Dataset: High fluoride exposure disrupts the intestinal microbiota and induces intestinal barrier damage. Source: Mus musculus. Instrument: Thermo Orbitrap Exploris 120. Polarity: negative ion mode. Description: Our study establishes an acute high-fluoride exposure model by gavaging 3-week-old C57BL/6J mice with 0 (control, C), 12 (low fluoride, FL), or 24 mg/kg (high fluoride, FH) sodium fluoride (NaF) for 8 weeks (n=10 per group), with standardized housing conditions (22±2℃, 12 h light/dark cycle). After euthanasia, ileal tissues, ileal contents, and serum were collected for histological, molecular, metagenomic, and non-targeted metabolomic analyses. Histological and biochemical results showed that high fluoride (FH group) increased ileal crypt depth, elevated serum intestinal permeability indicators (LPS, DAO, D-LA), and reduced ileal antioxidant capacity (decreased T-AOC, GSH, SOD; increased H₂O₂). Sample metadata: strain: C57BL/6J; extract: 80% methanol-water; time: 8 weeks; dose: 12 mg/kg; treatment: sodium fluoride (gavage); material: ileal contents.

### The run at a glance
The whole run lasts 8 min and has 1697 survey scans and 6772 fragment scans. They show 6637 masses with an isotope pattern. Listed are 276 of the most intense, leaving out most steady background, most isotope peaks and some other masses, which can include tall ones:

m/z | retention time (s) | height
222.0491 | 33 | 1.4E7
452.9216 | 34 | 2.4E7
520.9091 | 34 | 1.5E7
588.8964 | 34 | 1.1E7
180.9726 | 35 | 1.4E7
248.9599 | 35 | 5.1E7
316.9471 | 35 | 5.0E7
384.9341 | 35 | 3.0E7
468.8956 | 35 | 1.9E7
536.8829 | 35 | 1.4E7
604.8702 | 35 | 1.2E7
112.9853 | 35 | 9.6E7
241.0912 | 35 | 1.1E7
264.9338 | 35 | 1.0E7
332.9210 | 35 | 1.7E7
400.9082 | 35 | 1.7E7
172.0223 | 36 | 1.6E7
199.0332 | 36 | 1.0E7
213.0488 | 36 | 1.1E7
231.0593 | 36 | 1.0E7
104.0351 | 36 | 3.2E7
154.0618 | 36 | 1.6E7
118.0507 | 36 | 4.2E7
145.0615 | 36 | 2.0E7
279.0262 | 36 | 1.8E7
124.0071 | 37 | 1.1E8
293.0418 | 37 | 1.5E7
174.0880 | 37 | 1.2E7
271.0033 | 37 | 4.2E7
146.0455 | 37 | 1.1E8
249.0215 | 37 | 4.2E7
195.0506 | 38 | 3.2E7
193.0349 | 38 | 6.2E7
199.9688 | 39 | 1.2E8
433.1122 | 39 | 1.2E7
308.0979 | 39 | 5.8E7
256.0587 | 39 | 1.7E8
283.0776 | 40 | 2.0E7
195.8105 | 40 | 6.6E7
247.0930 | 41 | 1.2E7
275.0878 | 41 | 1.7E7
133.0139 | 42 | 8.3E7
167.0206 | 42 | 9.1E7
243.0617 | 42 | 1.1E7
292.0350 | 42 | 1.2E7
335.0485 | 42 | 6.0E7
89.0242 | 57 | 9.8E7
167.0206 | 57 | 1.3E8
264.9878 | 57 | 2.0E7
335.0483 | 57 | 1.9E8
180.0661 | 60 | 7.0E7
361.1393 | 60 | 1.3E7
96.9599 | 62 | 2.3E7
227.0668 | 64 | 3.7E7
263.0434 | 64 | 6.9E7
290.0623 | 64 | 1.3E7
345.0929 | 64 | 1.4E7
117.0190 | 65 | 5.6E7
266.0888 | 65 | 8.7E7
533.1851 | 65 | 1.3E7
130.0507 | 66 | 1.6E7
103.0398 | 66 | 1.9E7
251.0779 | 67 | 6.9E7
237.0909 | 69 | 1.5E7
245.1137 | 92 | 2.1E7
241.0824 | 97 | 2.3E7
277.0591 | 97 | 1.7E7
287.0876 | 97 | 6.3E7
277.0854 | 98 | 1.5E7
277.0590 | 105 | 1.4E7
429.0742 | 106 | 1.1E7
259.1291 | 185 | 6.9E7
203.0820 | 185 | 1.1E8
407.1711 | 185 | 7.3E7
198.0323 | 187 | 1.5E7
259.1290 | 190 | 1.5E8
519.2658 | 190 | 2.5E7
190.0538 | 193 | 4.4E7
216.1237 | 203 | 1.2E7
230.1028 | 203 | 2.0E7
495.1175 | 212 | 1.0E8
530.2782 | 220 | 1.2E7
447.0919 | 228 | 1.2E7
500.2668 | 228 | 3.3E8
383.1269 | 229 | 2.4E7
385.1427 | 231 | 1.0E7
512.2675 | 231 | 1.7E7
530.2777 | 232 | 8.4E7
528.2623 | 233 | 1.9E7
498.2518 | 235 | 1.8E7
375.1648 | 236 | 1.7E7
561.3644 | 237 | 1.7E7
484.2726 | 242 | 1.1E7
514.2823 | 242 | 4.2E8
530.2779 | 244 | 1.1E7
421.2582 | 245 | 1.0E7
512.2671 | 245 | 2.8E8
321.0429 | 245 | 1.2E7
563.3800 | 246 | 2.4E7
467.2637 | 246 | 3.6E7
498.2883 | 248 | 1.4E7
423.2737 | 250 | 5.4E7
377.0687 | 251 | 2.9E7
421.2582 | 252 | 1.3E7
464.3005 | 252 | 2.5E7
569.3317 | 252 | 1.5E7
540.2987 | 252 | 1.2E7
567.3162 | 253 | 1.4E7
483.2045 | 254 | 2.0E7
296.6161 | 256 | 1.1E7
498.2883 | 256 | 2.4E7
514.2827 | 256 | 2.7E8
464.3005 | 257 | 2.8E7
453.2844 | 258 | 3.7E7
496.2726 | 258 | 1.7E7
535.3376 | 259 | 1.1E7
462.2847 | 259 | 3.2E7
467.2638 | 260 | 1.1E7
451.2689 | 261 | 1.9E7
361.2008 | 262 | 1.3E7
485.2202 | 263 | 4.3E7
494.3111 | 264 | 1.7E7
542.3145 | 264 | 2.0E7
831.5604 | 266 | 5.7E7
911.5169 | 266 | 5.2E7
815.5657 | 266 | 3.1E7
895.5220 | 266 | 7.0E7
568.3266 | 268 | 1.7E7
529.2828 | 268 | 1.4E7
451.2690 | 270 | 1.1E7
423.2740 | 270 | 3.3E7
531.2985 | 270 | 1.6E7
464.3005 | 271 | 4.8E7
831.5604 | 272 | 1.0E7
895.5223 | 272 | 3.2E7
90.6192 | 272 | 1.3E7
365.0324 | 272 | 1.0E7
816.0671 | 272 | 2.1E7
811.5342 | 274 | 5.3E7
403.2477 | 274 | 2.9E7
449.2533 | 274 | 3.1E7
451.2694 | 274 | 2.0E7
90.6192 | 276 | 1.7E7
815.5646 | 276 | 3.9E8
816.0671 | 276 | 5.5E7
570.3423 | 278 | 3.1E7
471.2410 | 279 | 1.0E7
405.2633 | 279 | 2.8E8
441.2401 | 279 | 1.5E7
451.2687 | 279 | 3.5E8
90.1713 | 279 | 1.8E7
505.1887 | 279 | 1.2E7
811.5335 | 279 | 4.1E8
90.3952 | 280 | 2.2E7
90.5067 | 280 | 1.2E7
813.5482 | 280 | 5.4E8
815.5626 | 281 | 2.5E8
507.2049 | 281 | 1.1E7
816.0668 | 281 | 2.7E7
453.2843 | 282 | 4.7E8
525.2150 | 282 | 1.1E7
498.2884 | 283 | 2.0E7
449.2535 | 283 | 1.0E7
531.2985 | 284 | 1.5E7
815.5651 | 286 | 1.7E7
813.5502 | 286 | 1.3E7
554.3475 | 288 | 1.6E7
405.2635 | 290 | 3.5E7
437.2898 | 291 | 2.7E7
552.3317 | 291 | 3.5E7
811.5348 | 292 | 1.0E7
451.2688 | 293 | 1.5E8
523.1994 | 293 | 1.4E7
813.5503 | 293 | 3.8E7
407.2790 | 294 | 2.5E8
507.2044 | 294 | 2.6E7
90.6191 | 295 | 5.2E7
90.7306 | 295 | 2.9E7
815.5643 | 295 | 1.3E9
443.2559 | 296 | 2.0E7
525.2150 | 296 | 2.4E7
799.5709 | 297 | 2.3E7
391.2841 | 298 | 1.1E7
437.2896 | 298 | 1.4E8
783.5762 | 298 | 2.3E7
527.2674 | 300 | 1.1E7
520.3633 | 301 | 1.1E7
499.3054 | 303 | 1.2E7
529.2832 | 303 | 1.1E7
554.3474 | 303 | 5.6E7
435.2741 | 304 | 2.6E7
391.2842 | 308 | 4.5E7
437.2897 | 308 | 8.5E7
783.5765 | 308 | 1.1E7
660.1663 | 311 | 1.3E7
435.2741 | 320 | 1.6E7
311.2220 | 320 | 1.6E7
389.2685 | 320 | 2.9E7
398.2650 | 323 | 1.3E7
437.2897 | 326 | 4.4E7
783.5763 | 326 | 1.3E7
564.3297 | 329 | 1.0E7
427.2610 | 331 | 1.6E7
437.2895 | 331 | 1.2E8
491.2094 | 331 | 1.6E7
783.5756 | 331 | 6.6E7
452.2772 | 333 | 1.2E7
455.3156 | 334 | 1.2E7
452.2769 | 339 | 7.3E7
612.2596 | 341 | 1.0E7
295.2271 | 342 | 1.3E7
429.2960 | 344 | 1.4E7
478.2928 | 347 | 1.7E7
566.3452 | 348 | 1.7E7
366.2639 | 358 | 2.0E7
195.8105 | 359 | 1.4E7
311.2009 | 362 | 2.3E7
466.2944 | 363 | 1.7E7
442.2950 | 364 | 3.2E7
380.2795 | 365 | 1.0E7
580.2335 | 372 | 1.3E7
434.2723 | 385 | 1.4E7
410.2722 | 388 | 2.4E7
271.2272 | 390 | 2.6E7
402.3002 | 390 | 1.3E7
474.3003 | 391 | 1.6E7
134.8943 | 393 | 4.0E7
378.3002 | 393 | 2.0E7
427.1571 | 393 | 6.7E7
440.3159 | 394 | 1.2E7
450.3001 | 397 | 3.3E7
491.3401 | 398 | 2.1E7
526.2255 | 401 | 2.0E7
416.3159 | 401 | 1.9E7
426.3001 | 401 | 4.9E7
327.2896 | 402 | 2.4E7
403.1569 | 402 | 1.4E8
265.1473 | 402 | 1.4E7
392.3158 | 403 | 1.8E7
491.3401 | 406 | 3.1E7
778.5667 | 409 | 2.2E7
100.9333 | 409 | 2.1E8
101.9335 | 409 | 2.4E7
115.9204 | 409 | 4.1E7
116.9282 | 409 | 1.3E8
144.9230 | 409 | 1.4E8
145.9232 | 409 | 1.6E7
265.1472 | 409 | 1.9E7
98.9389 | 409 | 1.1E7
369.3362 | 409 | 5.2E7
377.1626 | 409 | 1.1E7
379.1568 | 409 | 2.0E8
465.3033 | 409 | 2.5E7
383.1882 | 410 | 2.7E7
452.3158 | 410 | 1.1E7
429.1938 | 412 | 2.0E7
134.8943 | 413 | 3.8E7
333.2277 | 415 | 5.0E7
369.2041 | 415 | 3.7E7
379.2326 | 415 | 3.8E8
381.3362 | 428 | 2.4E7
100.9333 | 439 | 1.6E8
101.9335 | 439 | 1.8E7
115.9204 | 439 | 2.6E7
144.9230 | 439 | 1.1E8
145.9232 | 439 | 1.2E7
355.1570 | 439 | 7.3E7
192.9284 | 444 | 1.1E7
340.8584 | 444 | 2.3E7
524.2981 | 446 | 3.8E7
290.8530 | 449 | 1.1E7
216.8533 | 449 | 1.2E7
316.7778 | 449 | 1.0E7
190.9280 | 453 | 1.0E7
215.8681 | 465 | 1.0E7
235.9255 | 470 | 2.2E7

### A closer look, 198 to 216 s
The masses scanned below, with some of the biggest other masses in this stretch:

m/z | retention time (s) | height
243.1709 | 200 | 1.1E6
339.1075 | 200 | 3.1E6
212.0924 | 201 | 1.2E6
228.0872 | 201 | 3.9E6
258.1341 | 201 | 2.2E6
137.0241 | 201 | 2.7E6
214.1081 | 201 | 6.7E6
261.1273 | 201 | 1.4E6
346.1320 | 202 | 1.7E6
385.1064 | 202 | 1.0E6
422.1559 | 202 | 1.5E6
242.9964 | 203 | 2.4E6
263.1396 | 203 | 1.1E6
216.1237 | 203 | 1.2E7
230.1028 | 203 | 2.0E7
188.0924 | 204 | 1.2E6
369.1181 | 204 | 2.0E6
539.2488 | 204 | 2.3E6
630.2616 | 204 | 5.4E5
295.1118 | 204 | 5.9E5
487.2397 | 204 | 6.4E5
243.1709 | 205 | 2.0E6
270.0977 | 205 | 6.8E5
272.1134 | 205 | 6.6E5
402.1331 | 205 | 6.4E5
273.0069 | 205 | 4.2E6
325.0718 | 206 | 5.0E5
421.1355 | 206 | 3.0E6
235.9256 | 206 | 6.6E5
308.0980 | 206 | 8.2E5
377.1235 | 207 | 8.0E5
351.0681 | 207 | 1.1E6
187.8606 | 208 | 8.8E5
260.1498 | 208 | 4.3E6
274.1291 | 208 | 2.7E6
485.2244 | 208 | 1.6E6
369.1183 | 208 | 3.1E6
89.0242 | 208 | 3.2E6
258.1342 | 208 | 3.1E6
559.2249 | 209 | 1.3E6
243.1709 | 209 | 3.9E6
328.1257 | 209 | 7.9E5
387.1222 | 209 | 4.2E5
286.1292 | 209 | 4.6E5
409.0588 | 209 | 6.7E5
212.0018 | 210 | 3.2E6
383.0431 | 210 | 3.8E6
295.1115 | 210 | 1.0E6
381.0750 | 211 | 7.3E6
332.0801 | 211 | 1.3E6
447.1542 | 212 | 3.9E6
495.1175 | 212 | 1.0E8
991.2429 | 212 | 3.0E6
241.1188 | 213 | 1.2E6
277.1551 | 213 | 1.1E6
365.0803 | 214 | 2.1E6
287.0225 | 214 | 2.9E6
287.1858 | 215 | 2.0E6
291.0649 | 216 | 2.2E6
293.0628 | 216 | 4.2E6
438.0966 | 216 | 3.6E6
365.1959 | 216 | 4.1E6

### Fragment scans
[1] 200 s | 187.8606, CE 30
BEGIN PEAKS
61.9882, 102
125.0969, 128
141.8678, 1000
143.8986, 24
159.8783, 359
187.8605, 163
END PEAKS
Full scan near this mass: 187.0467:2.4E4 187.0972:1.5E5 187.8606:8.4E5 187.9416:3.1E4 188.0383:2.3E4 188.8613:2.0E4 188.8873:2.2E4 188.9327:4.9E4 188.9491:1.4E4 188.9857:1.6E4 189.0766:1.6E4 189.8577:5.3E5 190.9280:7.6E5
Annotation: Likely inorganic or metal-containing ion. (p = 0.80)

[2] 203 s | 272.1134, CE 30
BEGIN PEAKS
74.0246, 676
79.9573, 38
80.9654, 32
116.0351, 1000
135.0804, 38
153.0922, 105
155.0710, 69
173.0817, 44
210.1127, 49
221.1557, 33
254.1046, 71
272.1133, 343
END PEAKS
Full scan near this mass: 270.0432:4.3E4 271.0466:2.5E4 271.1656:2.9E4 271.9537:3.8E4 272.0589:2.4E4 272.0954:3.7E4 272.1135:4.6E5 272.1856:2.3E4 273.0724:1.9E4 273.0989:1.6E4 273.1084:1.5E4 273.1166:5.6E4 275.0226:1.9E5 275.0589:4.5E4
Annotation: Ion C12H18NO6-, likely [M-H]- of C12H19NO6; structure open. (p = 0.99). Class: Carboxylic acids and derivatives.
Peak assignments:
  74.0246 = C2H4NO2-
  116.0351 = C4H6NO3-
  153.0922 = C9H13O2-
  155.0710 = C8H11O3-
  173.0817 = C8H13O4- (loss of C4H5NO2)
  210.1127 = C11H16NO3- (loss of CH2O3)
  272.1133 = C12H18NO6- precursor

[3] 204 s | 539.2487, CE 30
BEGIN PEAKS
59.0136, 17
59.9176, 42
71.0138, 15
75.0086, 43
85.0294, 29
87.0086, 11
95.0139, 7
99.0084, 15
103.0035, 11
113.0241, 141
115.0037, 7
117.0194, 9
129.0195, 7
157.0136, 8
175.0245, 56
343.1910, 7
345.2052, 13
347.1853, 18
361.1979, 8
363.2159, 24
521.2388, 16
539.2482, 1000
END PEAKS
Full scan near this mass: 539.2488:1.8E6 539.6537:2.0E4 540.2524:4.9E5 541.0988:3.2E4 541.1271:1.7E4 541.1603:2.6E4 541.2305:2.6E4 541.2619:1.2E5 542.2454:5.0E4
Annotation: Ion C27H39O11-, likely [M-H]- of C27H40O11; structure open. (p = 0.81).
Peak assignments:
  59.0136 = C2H3O2-
  71.0138 = C3H3O2-
  75.0086 = C2H3O3-
  85.0294 = C4H5O2-
  87.0086 = C3H3O3-
  95.0139 = C5H3O2-
  99.0084 = C4H3O3-
  103.0035 = C3H3O4-
  113.0241 = C5H5O3-
  115.0037 = C4H3O4-
  117.0194 = C4H5O4-
  129.0195 = C5H5O4-
  157.0136 = C6H5O5-
  175.0245 = C6H7O6-
  343.1910 = C21H27O4-
  347.1853 = C20H27O5-
  363.2159 = C21H31O5-
  521.2388 = C27H37O10- (loss of H2O)
  539.2482 = C27H39O11- precursor

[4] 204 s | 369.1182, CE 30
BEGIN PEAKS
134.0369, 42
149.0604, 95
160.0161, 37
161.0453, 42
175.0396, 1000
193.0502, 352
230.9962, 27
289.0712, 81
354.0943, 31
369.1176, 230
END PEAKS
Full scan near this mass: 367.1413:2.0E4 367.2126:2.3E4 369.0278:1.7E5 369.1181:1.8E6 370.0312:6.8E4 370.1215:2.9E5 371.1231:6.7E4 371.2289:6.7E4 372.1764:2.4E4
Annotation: [M-H]- of C17H22O9; a weak lead is COc1cc(C=CC(=O)OCC2OC(OC)C(O)C(O)C2O)ccc1O or something close to it. (p = 0.52). Class: Cinnamic acids and derivatives.
Peak assignments:
  149.0604 = C9H9O2-
  161.0453 = C6H9O5-
  175.0396 = C10H7O3-
  193.0502 = C10H9O4-
  289.0712 = C15H13O6-
  369.1176 = C17H21O9- precursor
Chance of each structure for C17H22O9 [M-H]-:
  38% COc1cc(C=CC(=O)OCC2OC(OC)C(O)C(O)C2O)ccc1O
  4% COc1cc(C=CC(=O)OC2C(O)C(O)C(O)C(O)C2OC)ccc1O (in silico)
  58% none of these

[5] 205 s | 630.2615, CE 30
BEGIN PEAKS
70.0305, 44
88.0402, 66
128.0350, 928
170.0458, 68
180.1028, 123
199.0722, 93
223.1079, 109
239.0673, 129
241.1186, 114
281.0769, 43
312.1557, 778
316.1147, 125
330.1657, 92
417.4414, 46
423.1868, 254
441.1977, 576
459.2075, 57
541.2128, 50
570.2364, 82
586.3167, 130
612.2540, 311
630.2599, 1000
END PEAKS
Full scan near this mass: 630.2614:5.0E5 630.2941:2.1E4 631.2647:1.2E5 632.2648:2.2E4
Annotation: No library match. Candidate ion formulas, none certain: C32H38F2N3O8- 0.50.

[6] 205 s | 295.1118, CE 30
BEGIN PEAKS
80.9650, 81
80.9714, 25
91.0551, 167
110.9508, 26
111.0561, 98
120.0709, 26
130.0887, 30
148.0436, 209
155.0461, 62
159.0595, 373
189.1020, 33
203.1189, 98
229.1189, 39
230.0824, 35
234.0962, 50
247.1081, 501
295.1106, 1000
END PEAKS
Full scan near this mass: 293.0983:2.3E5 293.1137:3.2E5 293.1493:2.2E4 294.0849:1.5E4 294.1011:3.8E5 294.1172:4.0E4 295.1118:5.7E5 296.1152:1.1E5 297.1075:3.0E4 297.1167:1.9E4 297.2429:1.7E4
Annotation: [M-H]- of C14H20N2O3S; probably H-Phe-Met-OH, CSCCC(NC(=O)C(N)Cc1ccccc1)C(=O)O or a near isomer. (p = 0.89). Class: Carboxylic acids and derivatives.
Peak assignments:
  80.9650 = HO3S-
  91.0551 = C7H7-
  111.0561 = C5H7N2O-
  148.0436 = C5H10NO2S-
  155.0461 = C6H7N2O3-
  159.0595 = C6H11N2OS-
  189.1020 = C11H13N2O-
  203.1189 = C12H15N2O- (loss of C2H4O2S)
  230.0824 = C13H12NO3-
  234.0962 = C13H16NOS- (loss of CH3NO2)
  247.1081 = C13H15N2O3- (loss of CH4S)
  295.1106 = C14H19N2O3S- precursor

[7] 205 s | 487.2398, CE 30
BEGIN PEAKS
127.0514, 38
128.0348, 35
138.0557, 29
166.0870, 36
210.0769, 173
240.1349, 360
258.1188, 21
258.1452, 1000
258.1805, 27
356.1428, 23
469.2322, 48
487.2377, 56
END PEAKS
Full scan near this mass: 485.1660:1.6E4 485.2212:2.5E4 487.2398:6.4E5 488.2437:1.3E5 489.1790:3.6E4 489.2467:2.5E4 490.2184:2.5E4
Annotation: Ion C21H35N4O9-, likely [M-H]- of C21H36N4O9; structure open. (p = 0.99).
Peak assignments:
  210.0769 = C10H12NO4-
  240.1349 = C11H18N3O3-
  258.1452 = C11H20N3O4-
  487.2377 = C21H35N4O9- precursor

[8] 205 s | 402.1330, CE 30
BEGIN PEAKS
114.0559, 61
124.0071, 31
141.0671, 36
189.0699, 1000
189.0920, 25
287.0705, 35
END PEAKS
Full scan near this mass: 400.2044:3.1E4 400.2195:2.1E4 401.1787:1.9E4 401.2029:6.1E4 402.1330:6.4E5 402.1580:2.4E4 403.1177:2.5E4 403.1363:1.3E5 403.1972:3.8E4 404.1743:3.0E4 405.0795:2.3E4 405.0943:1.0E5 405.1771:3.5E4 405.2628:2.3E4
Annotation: Ion C16H24N3O7S-, likely [M-H]- of C16H25N3O7S; structure open. (p = 0.99). Class: Carboxylic acids and derivatives.
Peak assignments:
  114.0559 = C5H8NO2-
Chance of each structure for C16H25N3O7S [M-H]-:
  23% CSCCC(NC(C)=O)C(=O)NC(CC(=O)O)C(=O)N1CCCC1C(=O)O (in silico)
  77% none of these

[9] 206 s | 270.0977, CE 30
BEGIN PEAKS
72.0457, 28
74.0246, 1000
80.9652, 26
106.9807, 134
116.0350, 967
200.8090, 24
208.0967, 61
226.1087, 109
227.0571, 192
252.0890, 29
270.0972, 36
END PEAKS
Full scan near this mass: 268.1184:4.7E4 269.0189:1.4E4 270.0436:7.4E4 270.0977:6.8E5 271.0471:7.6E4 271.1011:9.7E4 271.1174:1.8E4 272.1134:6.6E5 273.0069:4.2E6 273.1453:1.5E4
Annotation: Ion C12H16NO6-, likely [M-H]- of C12H17NO6; structure open. (p = 0.98). Class: Carboxylic acids and derivatives.
Peak assignments:
  74.0246 = C2H4NO2-
  116.0350 = C4H6NO3-
  208.0967 = C11H14NO3- (loss of CH2O3)
  226.1087 = C11H16NO4- (loss of CO2)
  270.0972 = C12H16NO6- precursor

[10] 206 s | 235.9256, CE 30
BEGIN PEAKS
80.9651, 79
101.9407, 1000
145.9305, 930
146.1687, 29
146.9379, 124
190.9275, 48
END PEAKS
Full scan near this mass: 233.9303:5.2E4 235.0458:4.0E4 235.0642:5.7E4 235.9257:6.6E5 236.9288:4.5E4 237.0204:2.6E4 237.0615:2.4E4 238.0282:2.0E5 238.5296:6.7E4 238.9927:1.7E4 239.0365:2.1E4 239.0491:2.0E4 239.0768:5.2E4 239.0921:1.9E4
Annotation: Likely inorganic or metal-containing ion. (p = 0.80)

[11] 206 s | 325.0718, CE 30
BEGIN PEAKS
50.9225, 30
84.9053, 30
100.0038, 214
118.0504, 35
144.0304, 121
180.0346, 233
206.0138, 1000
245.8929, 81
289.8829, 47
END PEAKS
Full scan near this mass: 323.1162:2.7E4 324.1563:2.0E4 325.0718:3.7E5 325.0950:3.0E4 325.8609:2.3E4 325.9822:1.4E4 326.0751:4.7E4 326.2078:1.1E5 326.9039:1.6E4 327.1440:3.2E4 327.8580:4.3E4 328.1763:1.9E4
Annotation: [M-H]- of C11H14N6O4S; a weak lead is CSc1nc(NC(=O)NC(C(=O)O)C(C)O)c2[nH]cnc2n1 or something close to it. (p = 0.51). Class: Carboxylic acids and derivatives.
Peak assignments:
  100.0038 = C3H2NO3-
  180.0346 = C6H6N5S-
  206.0138 = C7H4N5OS-
Chance of each structure for C11H14N6O4S [M-H]-:
  40% CSc1nc(NC(=O)NC(C(=O)O)C(C)O)c2[nH]cnc2n1
  60% none of these

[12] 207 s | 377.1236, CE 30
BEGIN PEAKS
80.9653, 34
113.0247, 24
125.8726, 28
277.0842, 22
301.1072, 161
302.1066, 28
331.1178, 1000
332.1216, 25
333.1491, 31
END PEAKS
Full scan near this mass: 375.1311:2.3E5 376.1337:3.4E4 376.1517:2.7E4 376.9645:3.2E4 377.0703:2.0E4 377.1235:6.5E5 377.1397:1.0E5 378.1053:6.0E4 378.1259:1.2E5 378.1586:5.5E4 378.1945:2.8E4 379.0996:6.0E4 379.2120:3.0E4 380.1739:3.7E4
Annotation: Ion formula C19H21O8-; adduct and structure open. (p = 1.00).
Peak assignments:
  301.1072 = C17H17O5- (loss of C2H4O3)
  331.1178 = C18H19O6- (loss of CH2O2)

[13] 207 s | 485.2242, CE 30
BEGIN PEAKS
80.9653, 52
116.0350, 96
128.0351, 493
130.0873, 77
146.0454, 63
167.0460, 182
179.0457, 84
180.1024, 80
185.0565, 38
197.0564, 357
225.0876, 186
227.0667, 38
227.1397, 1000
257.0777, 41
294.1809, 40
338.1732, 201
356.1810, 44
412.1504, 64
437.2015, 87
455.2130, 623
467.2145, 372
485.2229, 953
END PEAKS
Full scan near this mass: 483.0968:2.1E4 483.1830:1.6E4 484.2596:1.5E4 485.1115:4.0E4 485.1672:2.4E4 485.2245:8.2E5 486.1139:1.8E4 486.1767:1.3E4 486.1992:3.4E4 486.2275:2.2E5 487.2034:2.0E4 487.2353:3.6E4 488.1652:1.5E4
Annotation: Ion C21H33N4O9-, likely [M-H]- of C21H34N4O9; structure open. (p = 0.99).
Peak assignments:
  116.0350 = C4H6NO3-
  128.0351 = C5H6NO3-
  130.0873 = C6H12NO2-
  146.0454 = C5H8NO4-
  167.0460 = C7H7N2O3-
  179.0457 = C8H7N2O3-
  180.1024 = C10H14NO2-
  197.0564 = C8H9N2O4-
  225.0876 = C10H13N2O4-
  227.1397 = C11H19N2O3-
  257.0777 = C10H13N2O6-
  294.1809 = C15H24N3O3-
  356.1810 = C16H26N3O6-
  455.2130 = C20H31N4O8- (loss of CH2O)
  467.2145 = C21H31N4O8- (loss of H2O)
  485.2229 = C21H33N4O9- precursor

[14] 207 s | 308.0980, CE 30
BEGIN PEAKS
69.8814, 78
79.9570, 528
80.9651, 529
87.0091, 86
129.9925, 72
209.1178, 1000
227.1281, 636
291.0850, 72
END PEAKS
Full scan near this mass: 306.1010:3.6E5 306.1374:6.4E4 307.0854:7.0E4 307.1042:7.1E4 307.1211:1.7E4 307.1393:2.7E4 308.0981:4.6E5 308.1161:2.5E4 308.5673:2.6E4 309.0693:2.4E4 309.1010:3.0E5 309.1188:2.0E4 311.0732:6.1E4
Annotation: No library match. No confident formula.

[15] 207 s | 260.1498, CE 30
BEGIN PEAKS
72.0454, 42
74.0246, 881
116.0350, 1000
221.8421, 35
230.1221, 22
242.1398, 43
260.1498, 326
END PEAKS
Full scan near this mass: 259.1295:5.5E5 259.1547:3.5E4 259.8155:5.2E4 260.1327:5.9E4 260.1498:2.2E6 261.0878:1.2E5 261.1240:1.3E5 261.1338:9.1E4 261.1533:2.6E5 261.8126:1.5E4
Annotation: Ion C12H22NO5-, likely [M-H]- of C12H23NO5; structure open. (p = 0.99). Class: Carboxylic acids and derivatives.
Peak assignments:
  72.0454 = C3H6NO-
  74.0246 = C2H4NO2-
  116.0350 = C4H6NO3-
  242.1398 = C12H20NO4- (loss of H2O)
  260.1498 = C12H22NO5- precursor

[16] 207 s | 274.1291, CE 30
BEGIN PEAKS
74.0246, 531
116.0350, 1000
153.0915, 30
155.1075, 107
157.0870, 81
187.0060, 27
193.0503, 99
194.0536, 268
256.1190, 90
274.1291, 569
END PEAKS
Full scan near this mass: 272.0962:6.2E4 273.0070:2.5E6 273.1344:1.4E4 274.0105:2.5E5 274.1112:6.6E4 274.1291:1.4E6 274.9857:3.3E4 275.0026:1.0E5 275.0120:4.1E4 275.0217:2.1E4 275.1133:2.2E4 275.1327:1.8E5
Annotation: Ion C12H20NO6-, likely [M-H]- of C12H21NO6; structure open. (p = 1.00). Class: Carboxylic acids and derivatives.
Peak assignments:
  74.0246 = C2H4NO2-
  116.0350 = C4H6NO3-
  155.1075 = C9H15O2-
  157.0870 = C8H13O3-
  193.0503 = C10H9O4-
  256.1190 = C12H18NO5- (loss of H2O)
  274.1291 = C12H20NO6- precursor
Chance of each structure for C12H21NO6 [M-H]-:
  18% O=C(O)CCCCCCC(O)CC(=O)NCC(=O)O (in silico)
  82% none of these

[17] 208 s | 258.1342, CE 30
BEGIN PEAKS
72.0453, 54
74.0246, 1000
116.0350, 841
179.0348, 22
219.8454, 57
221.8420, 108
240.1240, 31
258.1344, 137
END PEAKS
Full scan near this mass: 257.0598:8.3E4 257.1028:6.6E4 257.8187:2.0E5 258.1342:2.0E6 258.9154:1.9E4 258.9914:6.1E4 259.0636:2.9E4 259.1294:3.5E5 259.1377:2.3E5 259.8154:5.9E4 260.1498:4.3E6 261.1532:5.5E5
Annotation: Ion C12H20NO5-, likely [M-H]- of C12H21NO5; structure open. (p = 0.99). Class: Carboxylic acids and derivatives.
Peak assignments:
  72.0453 = C3H6NO-
  74.0246 = C2H4NO2-
  116.0350 = C4H6NO3-
  258.1344 = C12H20NO5- precursor

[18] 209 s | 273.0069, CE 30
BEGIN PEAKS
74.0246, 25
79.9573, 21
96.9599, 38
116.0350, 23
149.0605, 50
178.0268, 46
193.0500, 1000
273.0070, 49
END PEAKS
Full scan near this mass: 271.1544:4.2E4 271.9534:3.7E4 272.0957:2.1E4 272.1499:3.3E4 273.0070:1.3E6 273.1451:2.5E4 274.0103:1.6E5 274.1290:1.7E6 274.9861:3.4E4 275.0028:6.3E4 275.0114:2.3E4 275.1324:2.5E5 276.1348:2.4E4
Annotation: Ion C10H9O7S-, likely [M-H]- of C10H10O7S; structure open. (p = 1.00). Class: Cinnamic acids and derivatives.
Peak assignments:
  149.0605 = C9H9O2-
  193.0500 = C10H9O4- (loss of SO3)
  273.0070 = C10H9O7S- precursor
Chance of each structure for C10H10O7S [M-H]-:
  48% ferulic acid 4-sulfate, COc1cc(C=CC(=O)O)ccc1OS(=O)(=O)O
  9% Isoferulic acid 3-sulfate, COc1ccc(C=CC(=O)O)cc1OS(=O)(=O)O
  43% none of these

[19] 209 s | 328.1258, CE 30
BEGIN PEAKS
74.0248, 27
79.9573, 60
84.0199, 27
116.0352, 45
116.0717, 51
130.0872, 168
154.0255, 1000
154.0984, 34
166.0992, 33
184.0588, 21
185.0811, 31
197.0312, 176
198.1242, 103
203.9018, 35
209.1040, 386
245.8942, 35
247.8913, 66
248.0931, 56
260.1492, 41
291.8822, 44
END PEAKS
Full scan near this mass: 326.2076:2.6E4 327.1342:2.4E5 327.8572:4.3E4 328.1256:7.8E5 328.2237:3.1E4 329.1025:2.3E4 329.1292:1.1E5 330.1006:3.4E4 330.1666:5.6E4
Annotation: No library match. No confident formula.

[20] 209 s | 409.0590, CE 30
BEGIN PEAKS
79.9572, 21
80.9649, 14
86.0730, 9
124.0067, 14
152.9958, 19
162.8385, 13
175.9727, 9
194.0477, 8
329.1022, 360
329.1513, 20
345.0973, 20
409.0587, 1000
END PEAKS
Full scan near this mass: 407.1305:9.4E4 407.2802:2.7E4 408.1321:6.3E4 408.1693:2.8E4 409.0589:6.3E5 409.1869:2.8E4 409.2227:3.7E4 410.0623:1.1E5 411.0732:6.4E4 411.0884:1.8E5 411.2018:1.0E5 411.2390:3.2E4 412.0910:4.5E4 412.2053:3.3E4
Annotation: Ion C18H17O9S-, likely [M-H]- of C18H18O9S; structure open. (p = 0.96).
Peak assignments:
  329.1022 = C18H17O6- (loss of SO3)
  345.0973 = C18H17O7- (loss of O2S)
  409.0587 = C18H17O9S- precursor

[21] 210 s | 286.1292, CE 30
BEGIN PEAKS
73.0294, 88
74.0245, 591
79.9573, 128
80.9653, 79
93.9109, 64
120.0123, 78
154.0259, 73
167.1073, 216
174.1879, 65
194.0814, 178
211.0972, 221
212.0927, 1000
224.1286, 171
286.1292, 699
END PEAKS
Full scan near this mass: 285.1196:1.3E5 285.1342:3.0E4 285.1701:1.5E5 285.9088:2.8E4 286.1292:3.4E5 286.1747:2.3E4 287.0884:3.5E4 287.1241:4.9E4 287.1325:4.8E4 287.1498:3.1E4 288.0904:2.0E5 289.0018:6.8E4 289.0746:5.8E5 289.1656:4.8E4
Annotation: Ion formula C13H20NO6-; adduct and structure open. (p = 1.00). Class: Carboxylic acids and derivatives.
Peak assignments:
  73.0294 = C3H5O2-
  74.0245 = C2H4NO2-
  167.1073 = C10H15O2-
  194.0814 = C10H12NO3- (loss of C3H8O3)
  211.0972 = C11H15O4- (loss of C2H5NO2)
  212.0927 = C10H14NO4- (loss of C3H6O2)
  224.1286 = C12H18NO3- (loss of CH2O3)
  286.1292 = C13H20NO6- precursor

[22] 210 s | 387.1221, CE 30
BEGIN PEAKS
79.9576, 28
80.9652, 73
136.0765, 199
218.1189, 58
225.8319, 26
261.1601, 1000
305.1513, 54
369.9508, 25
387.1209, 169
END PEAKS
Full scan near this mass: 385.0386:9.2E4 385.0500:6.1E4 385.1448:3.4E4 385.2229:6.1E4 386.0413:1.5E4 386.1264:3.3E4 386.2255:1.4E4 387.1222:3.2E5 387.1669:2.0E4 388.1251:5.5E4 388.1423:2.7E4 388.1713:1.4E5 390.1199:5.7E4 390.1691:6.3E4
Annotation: Tentative composition C16H23N2O7S-. (p = 0.71).
Peak assignments:
  80.9652 = HO3S-
  136.0765 = C8H10NO-
  218.1189 = C13H16NO2-
  261.1601 = C15H21N2O2-
  387.1209 = C16H23N2O7S- precursor

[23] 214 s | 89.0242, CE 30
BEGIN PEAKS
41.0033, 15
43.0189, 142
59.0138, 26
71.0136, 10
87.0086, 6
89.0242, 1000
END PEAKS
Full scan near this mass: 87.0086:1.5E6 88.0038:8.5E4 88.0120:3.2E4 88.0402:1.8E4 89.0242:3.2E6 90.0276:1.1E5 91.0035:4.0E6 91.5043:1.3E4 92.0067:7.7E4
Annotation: Ion formula C3H5O3-; adduct and structure open. (p = 1.00).
Peak assignments:
  41.0033 = C2HO- (loss of CH4O2)
  43.0189 = C2H3O- (loss of CH2O2)
  59.0138 = C2H3O2- (loss of CH2O)
  71.0136 = C3H3O2- (loss of H2O)
  89.0242 = C3H5O3- precursor

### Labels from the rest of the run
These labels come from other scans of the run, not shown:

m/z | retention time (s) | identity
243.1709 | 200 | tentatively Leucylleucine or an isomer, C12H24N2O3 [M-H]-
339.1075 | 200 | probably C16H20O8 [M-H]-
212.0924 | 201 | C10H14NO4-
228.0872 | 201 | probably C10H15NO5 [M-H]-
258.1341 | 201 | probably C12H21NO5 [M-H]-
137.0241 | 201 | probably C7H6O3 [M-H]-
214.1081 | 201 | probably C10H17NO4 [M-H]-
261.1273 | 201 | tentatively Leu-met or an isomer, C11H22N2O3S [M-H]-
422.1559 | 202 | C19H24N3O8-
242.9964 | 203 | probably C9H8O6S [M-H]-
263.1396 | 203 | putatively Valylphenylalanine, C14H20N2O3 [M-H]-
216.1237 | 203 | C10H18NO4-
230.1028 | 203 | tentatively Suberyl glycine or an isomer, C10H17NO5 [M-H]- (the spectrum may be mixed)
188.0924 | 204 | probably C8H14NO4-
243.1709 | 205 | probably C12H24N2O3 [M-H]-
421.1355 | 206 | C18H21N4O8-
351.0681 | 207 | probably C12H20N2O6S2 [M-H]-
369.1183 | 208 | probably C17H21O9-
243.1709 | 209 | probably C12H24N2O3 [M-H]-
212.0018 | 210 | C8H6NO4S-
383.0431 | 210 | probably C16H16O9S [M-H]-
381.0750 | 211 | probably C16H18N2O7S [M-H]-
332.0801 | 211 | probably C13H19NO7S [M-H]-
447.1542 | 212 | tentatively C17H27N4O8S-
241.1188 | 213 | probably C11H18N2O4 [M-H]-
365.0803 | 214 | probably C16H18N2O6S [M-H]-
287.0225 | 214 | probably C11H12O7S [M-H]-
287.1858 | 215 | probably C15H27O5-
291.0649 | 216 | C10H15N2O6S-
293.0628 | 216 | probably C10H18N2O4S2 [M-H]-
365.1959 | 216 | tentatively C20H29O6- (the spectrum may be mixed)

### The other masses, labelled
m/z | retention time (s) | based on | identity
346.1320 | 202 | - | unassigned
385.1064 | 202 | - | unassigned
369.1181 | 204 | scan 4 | tentatively COc1cc(C=CC(=O)OCC2OC(OC)C(O)C(O)C2O)ccc1O or an isomer, C17H22O9 [M-H]-
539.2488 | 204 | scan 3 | probably C27H40O11 [M-H]-
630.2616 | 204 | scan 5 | unassigned
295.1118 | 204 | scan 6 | likely H-Phe-Met-OH or an isomer, C14H20N2O3S [M-H]-
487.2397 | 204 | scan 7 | probably C21H36N4O9 [M-H]-
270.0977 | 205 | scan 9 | probably C12H17NO6 [M-H]-
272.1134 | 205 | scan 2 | probably C12H19NO6 [M-H]-
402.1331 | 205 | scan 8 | probably C16H25N3O7S [M-H]-
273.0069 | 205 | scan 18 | probably C10H10O7S [M-H]-
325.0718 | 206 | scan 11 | tentatively CSc1nc(NC(=O)NC(C(=O)O)C(C)O)c2[nH]cnc2n1 or an isomer, C11H14N6O4S [M-H]-
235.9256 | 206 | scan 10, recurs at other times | probably an inorganic or metal-containing ion (perhaps background, or a peak's tail)
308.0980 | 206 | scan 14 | unassigned
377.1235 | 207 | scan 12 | C19H21O8-
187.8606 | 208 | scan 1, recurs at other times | probably an inorganic or metal-containing ion (perhaps background, or a peak's tail)
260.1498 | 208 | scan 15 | probably C12H23NO5 [M-H]-
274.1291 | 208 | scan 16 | probably C12H21NO6 [M-H]-
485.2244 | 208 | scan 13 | probably C21H34N4O9 [M-H]-
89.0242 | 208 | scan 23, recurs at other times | C3H5O3- (perhaps background, or a peak's tail)
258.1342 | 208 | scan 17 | probably C12H21NO5 [M-H]-
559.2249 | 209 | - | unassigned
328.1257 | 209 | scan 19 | unassigned
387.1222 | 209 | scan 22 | tentatively C16H23N2O7S-
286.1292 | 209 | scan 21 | C13H20NO6-
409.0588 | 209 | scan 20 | probably C18H18O9S [M-H]-
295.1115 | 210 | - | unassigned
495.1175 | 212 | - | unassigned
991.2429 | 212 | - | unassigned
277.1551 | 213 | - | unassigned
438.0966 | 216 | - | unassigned